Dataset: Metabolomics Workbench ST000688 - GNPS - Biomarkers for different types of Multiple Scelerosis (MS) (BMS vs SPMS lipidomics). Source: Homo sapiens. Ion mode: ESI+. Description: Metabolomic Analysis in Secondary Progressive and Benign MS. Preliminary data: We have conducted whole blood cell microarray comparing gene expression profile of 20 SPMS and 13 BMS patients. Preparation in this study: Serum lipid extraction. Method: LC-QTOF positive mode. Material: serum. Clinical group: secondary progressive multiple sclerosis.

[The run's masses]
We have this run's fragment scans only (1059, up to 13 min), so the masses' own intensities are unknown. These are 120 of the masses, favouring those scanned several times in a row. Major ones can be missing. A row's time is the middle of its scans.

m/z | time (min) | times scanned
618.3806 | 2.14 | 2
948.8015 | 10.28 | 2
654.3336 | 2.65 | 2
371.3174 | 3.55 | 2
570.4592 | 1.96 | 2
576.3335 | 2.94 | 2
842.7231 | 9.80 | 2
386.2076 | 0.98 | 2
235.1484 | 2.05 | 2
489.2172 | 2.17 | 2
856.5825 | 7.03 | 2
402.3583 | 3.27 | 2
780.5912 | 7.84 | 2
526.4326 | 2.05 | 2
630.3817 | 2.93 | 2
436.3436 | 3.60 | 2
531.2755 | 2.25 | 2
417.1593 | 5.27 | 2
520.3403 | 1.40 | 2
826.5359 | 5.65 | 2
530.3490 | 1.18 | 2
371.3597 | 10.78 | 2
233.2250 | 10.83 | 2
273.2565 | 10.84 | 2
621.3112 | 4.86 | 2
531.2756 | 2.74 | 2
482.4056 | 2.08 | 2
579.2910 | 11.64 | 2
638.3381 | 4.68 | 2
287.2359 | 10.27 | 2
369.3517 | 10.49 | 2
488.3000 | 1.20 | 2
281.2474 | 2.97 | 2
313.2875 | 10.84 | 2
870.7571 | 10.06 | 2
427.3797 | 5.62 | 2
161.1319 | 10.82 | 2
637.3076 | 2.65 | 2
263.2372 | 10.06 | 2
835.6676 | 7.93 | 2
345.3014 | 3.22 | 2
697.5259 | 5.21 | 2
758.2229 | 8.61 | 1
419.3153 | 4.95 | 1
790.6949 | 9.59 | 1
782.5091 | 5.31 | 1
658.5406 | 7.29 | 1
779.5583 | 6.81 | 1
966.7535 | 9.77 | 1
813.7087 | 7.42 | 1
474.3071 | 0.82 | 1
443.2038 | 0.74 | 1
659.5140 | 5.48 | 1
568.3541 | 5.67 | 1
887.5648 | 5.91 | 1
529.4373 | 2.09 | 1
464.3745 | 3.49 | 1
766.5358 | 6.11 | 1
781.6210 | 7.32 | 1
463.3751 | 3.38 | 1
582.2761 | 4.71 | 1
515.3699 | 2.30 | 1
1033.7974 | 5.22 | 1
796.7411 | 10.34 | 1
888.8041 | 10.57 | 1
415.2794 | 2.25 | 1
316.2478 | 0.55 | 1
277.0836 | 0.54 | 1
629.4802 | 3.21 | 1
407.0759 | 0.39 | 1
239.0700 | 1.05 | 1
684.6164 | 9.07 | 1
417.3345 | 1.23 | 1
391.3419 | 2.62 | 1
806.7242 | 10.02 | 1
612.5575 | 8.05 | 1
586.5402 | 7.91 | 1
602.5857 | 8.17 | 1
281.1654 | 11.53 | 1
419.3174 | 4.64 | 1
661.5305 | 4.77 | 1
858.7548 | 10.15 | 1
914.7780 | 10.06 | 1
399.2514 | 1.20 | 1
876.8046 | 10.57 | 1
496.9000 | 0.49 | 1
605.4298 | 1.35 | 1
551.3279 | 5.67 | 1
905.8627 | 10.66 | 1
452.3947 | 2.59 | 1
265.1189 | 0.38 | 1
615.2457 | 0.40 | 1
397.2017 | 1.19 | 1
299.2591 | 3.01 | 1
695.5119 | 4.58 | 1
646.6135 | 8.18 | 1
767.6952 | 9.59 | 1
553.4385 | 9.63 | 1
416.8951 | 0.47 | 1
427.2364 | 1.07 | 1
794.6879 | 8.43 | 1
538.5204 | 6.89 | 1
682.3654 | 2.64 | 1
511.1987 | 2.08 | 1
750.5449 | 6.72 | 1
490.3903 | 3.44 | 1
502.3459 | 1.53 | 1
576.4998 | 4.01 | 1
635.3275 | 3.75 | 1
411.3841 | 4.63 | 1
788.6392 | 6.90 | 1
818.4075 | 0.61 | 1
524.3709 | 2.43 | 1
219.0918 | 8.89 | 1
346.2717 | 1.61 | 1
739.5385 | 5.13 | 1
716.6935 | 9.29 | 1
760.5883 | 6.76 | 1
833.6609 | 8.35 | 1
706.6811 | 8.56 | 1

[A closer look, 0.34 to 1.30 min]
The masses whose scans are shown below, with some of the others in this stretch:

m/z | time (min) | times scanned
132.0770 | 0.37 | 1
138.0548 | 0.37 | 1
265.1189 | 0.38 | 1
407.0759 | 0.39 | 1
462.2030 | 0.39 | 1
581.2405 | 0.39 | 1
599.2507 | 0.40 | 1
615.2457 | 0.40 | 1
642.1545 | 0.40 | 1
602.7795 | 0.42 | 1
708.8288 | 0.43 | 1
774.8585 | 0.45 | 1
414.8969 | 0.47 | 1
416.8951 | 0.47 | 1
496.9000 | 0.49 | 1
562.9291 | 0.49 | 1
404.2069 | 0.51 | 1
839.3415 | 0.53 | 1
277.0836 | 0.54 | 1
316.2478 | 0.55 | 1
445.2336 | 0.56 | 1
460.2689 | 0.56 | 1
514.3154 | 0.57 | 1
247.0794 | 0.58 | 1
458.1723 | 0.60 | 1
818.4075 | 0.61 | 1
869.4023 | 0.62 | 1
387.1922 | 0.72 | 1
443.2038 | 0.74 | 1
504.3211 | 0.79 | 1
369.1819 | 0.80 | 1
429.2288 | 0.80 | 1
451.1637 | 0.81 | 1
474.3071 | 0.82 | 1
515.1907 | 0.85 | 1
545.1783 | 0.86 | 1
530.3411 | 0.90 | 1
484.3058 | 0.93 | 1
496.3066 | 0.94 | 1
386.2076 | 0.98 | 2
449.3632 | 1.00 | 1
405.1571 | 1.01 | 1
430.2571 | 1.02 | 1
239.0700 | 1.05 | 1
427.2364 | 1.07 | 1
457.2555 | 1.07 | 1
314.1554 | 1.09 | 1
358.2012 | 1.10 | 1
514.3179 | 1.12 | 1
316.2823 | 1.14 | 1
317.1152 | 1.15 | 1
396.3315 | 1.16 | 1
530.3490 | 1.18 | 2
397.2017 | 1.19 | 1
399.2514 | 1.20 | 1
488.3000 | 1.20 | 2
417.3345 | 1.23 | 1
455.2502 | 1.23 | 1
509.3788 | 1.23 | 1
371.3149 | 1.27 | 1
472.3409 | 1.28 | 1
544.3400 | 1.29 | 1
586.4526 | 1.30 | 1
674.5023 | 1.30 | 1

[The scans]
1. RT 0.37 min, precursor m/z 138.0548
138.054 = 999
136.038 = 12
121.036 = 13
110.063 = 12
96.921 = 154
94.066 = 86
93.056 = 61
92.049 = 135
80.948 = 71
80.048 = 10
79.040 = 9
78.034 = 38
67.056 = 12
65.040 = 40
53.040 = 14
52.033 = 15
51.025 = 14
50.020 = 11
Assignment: The ion is C7H8NO2+. Confidence 1.00.
Annotated peaks: 65.040: C5H5+ loss of C2H3NO2; 78.034: C5H4N+ loss of C2H4O2; 92.049: C6H6N+ loss of CH2O2; 94.066: C6H8N+ loss of CO2; 138.054: C7H8NO2+ precursor

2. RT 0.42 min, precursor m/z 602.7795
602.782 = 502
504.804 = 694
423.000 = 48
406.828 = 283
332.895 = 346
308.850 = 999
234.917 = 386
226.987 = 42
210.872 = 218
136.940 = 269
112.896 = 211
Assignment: Likely inorganic or metal-containing ion. Confidence 0.80.

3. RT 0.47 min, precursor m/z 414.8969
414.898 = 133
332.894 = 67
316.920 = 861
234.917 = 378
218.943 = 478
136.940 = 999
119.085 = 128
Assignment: Likely inorganic or metal-containing ion. Confidence 0.80.

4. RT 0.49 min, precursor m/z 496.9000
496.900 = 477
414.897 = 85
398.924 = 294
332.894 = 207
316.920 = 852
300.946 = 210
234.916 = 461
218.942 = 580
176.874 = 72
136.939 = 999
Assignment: Likely inorganic or metal-containing ion. Confidence 0.80.

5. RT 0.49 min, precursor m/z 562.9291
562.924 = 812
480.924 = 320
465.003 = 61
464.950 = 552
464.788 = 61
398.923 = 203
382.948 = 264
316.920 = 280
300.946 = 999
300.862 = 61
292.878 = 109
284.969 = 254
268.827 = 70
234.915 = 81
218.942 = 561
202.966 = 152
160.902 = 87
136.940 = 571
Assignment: Likely inorganic or metal-containing ion. Confidence 0.80.

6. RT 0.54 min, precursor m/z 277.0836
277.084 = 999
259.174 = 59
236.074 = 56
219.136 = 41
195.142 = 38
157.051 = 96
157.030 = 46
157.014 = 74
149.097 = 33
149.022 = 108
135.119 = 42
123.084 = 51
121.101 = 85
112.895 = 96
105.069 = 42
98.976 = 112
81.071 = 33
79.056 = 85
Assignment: Low-mass fragments fit 149.097 C10H13O+, 121.101 C9H13+, 81.071 C6H9+.

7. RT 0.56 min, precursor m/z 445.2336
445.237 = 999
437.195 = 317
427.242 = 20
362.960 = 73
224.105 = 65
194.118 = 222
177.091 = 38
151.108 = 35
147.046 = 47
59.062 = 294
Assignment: Tentative composition C24H33N2O6+. This ion alone may not settle the call.

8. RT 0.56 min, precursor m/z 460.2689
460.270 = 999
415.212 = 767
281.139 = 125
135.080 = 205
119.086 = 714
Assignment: Tentative composition C26H38NO6+. Confidence 0.59.
Annotated peaks: 119.086: C9H11+; 135.080: C9H11O+; 281.139: C15H21O5+; 415.212: C24H31O6+ loss of C2H7N; 460.270: C26H38NO6+ precursor

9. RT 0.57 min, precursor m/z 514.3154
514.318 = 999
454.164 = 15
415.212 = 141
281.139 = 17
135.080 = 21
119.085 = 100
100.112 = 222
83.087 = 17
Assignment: Low-mass fragments fit 119.085 C9H11+, 100.112 C6H14N+, 83.087 C6H11+. Candidate ion formulas, none certain: C30H44NO6+, score 0.32.

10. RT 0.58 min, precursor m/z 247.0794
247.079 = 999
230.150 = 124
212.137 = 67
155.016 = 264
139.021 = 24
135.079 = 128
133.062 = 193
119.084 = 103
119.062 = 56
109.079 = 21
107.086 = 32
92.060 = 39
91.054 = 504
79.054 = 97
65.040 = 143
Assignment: Tentative composition C14H15O2S+. Confidence 0.77.
Ranked candidates for C14H14O2S [M+H]+: 1-methyl-4-(4-methylphenyl)sulfonylbenzene, Cc1ccc(S(=O)(=O)c2ccc(C)cc2)cc1 38%; other 62%
Annotated peaks: 79.054: C6H7+; 91.054: C7H7+; 107.086: C8H11+; 119.084: C9H11+; 135.079: C9H11O+; 139.021: C7H7OS+; 155.016: C7H7O2S+ loss of C7H8; 247.079: C14H15O2S+ precursor

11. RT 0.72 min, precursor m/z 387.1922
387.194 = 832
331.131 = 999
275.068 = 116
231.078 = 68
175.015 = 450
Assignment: Tentative composition C21H27N2O5+. A better scan would help confirm this. Confidence 0.72.
Annotated peaks: 275.068: C13H11N2O5+; 331.131: C17H19N2O5+ loss of C4H8; 387.194: C21H27N2O5+ precursor

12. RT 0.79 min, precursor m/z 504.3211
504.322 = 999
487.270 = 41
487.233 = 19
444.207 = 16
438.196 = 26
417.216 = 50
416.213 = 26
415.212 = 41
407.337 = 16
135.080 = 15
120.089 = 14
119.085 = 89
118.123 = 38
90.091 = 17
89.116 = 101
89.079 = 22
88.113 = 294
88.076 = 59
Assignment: Low-mass fragments fit 119.085 C9H11+, 118.123 C6H16NO+, 90.091 C4H12NO+, 88.113 C5H14N+, 88.076 C4H10NO+.

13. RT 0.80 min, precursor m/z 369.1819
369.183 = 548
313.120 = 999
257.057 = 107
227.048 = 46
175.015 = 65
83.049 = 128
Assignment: Tentative composition C21H25N2O4+. Confidence 0.73.
Annotated peaks: 83.049: C5H7O+; 257.057: C13H9N2O4+; 313.120: C17H17N2O4+ loss of C4H8; 369.183: C21H25N2O4+ precursor

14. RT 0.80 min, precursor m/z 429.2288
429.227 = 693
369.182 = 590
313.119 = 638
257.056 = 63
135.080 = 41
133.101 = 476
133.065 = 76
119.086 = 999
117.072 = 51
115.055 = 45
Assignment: Low-mass fragments fit 133.101 C10H13+, 119.086 C9H11+.

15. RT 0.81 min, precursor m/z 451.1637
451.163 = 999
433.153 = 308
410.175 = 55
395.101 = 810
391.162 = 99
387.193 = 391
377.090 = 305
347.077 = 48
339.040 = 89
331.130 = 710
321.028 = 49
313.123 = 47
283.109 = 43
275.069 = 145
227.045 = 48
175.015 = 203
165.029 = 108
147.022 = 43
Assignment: Precursor loses H2O to 433.153, C4H8 to 395.101. Candidate ion formulas, none certain: C21H28N2O7P+, score 0.40.

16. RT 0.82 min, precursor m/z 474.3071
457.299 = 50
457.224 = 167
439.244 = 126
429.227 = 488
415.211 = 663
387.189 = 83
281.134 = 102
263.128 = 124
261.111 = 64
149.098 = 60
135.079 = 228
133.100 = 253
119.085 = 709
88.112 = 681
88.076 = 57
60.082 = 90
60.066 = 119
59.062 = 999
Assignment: Low-mass fragments fit 88.112 C5H14N+, 88.076 C4H10NO+, 60.082 C3H10N+.

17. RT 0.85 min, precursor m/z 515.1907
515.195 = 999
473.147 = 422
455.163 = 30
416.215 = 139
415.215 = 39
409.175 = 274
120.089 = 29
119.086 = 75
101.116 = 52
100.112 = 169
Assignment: Low-mass fragments fit 119.086 C9H11+, 100.112 C6H14N+.

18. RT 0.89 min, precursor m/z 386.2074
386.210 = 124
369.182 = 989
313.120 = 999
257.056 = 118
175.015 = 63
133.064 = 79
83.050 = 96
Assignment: Tentative composition C19H33NO5P+. Confidence 0.57.
Annotated peaks: 83.050: C5H7O+; 133.064: C9H9O+; 175.015: C6H8O4P+; 257.056: C11H14O5P+; 313.120: C15H22O5P+ loss of C4H11N; 369.182: C19H30O5P+ loss of NH3; 386.210: C19H33NO5P+ precursor

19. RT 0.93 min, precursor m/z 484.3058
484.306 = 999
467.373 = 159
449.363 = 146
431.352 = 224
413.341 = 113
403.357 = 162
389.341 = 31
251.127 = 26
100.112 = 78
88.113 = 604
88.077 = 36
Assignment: Tentative composition C22H47NO8P+. The call may need more than this one scan.

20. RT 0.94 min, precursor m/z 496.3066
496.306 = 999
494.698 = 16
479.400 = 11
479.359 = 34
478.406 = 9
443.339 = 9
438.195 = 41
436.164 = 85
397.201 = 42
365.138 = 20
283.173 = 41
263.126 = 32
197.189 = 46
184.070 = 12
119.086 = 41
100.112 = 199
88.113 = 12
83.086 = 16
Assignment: Low-mass fragments fit 119.086 C9H11+, 100.112 C6H14N+, 88.113 C5H14N+, 83.086 C6H11+.

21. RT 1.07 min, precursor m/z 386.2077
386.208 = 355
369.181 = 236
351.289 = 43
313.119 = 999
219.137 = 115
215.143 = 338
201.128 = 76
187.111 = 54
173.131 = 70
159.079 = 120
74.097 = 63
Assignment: Precursor loses NH3 to 369.181. Candidate ion formulas, none certain: C21H28N3O4+, score 0.86. Assuming C21H28N3O4+: peaks explained: 369.181 C21H25N2O4+, 313.119 C17H17N2O4+, 215.143 C15H19O+, 201.128 C14H17O+, 187.111 C13H15O+, 74.097 C4H12N+.

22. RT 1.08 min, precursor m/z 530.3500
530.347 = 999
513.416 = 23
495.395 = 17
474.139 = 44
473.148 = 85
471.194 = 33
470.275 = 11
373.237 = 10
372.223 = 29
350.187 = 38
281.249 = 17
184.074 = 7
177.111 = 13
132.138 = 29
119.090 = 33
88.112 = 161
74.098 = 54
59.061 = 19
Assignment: Low-mass fragments fit 132.138 C7H18NO+, 88.112 C5H14N+, 59.061 C2H7N2+.

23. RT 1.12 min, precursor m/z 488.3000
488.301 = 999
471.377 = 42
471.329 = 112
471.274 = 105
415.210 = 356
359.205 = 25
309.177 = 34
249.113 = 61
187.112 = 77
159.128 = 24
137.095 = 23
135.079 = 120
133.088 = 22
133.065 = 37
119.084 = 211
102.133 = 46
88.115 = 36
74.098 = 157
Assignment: Tentative composition C28H42NO6+. A better scan would help confirm this.

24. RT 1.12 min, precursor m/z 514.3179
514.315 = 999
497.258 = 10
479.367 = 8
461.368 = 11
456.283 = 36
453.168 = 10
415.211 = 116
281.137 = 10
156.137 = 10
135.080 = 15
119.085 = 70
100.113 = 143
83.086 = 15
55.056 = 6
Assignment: Low-mass fragments fit 119.085 C9H11+, 100.113 C6H14N+, 83.086 C6H11+.

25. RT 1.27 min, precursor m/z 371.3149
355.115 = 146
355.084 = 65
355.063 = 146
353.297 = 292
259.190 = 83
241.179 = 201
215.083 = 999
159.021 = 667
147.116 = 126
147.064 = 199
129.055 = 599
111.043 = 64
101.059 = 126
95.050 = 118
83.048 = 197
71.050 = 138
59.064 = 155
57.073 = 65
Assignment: Tentative composition C22H43O4+.

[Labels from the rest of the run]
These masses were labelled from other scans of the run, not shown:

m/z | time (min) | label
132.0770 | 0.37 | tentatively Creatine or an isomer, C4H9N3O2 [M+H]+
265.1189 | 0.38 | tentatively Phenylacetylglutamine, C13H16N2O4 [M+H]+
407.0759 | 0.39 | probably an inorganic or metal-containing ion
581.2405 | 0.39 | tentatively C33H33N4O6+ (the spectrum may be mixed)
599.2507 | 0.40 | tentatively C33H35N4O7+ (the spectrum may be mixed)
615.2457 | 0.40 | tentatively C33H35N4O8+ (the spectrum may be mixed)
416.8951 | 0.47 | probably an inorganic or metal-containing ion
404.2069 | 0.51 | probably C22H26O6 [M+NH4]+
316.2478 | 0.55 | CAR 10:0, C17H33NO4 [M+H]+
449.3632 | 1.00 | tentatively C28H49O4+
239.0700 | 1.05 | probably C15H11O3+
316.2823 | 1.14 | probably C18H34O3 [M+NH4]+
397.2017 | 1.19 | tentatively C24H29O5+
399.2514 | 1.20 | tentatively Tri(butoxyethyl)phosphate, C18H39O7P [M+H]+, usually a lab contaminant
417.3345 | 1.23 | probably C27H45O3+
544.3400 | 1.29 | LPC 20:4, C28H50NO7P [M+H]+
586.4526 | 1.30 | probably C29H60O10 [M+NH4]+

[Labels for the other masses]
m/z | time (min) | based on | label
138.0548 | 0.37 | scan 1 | C7H8NO2+
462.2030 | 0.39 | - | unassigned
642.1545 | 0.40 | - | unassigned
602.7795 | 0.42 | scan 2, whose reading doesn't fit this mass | unassigned
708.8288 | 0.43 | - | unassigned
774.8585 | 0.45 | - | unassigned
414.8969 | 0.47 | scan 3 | probably an inorganic or metal-containing ion
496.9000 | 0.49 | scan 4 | probably an inorganic or metal-containing ion
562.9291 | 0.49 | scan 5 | probably an inorganic or metal-containing ion
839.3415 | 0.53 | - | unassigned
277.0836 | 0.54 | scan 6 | unassigned
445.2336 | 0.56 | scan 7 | tentatively C24H33N2O6+
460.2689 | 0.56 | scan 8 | tentatively C26H38NO6+
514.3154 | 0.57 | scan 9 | unassigned
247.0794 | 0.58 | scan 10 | tentatively C14H15O2S+
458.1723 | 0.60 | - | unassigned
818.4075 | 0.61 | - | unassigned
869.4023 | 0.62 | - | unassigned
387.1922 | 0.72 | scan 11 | tentatively C21H27N2O5+
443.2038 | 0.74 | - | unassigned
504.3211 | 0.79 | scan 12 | unassigned
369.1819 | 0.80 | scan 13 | tentatively C21H25N2O4+
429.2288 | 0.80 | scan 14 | unassigned
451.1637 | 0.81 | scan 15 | unassigned
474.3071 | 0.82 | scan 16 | unassigned
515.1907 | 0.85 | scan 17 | unassigned
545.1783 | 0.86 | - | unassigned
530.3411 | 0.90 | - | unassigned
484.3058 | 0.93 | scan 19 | tentatively C22H47NO8P+
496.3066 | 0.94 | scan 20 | unassigned
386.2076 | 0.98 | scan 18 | tentatively C19H33NO5P+
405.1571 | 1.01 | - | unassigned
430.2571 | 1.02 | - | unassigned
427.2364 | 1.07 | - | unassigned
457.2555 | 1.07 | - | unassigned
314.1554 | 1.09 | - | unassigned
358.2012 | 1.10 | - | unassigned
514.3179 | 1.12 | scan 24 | unassigned
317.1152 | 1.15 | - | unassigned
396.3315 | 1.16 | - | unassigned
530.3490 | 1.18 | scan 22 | unassigned
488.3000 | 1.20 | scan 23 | tentatively C28H42NO6+
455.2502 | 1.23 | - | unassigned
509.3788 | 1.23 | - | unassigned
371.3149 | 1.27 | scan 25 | tentatively C22H43O4+
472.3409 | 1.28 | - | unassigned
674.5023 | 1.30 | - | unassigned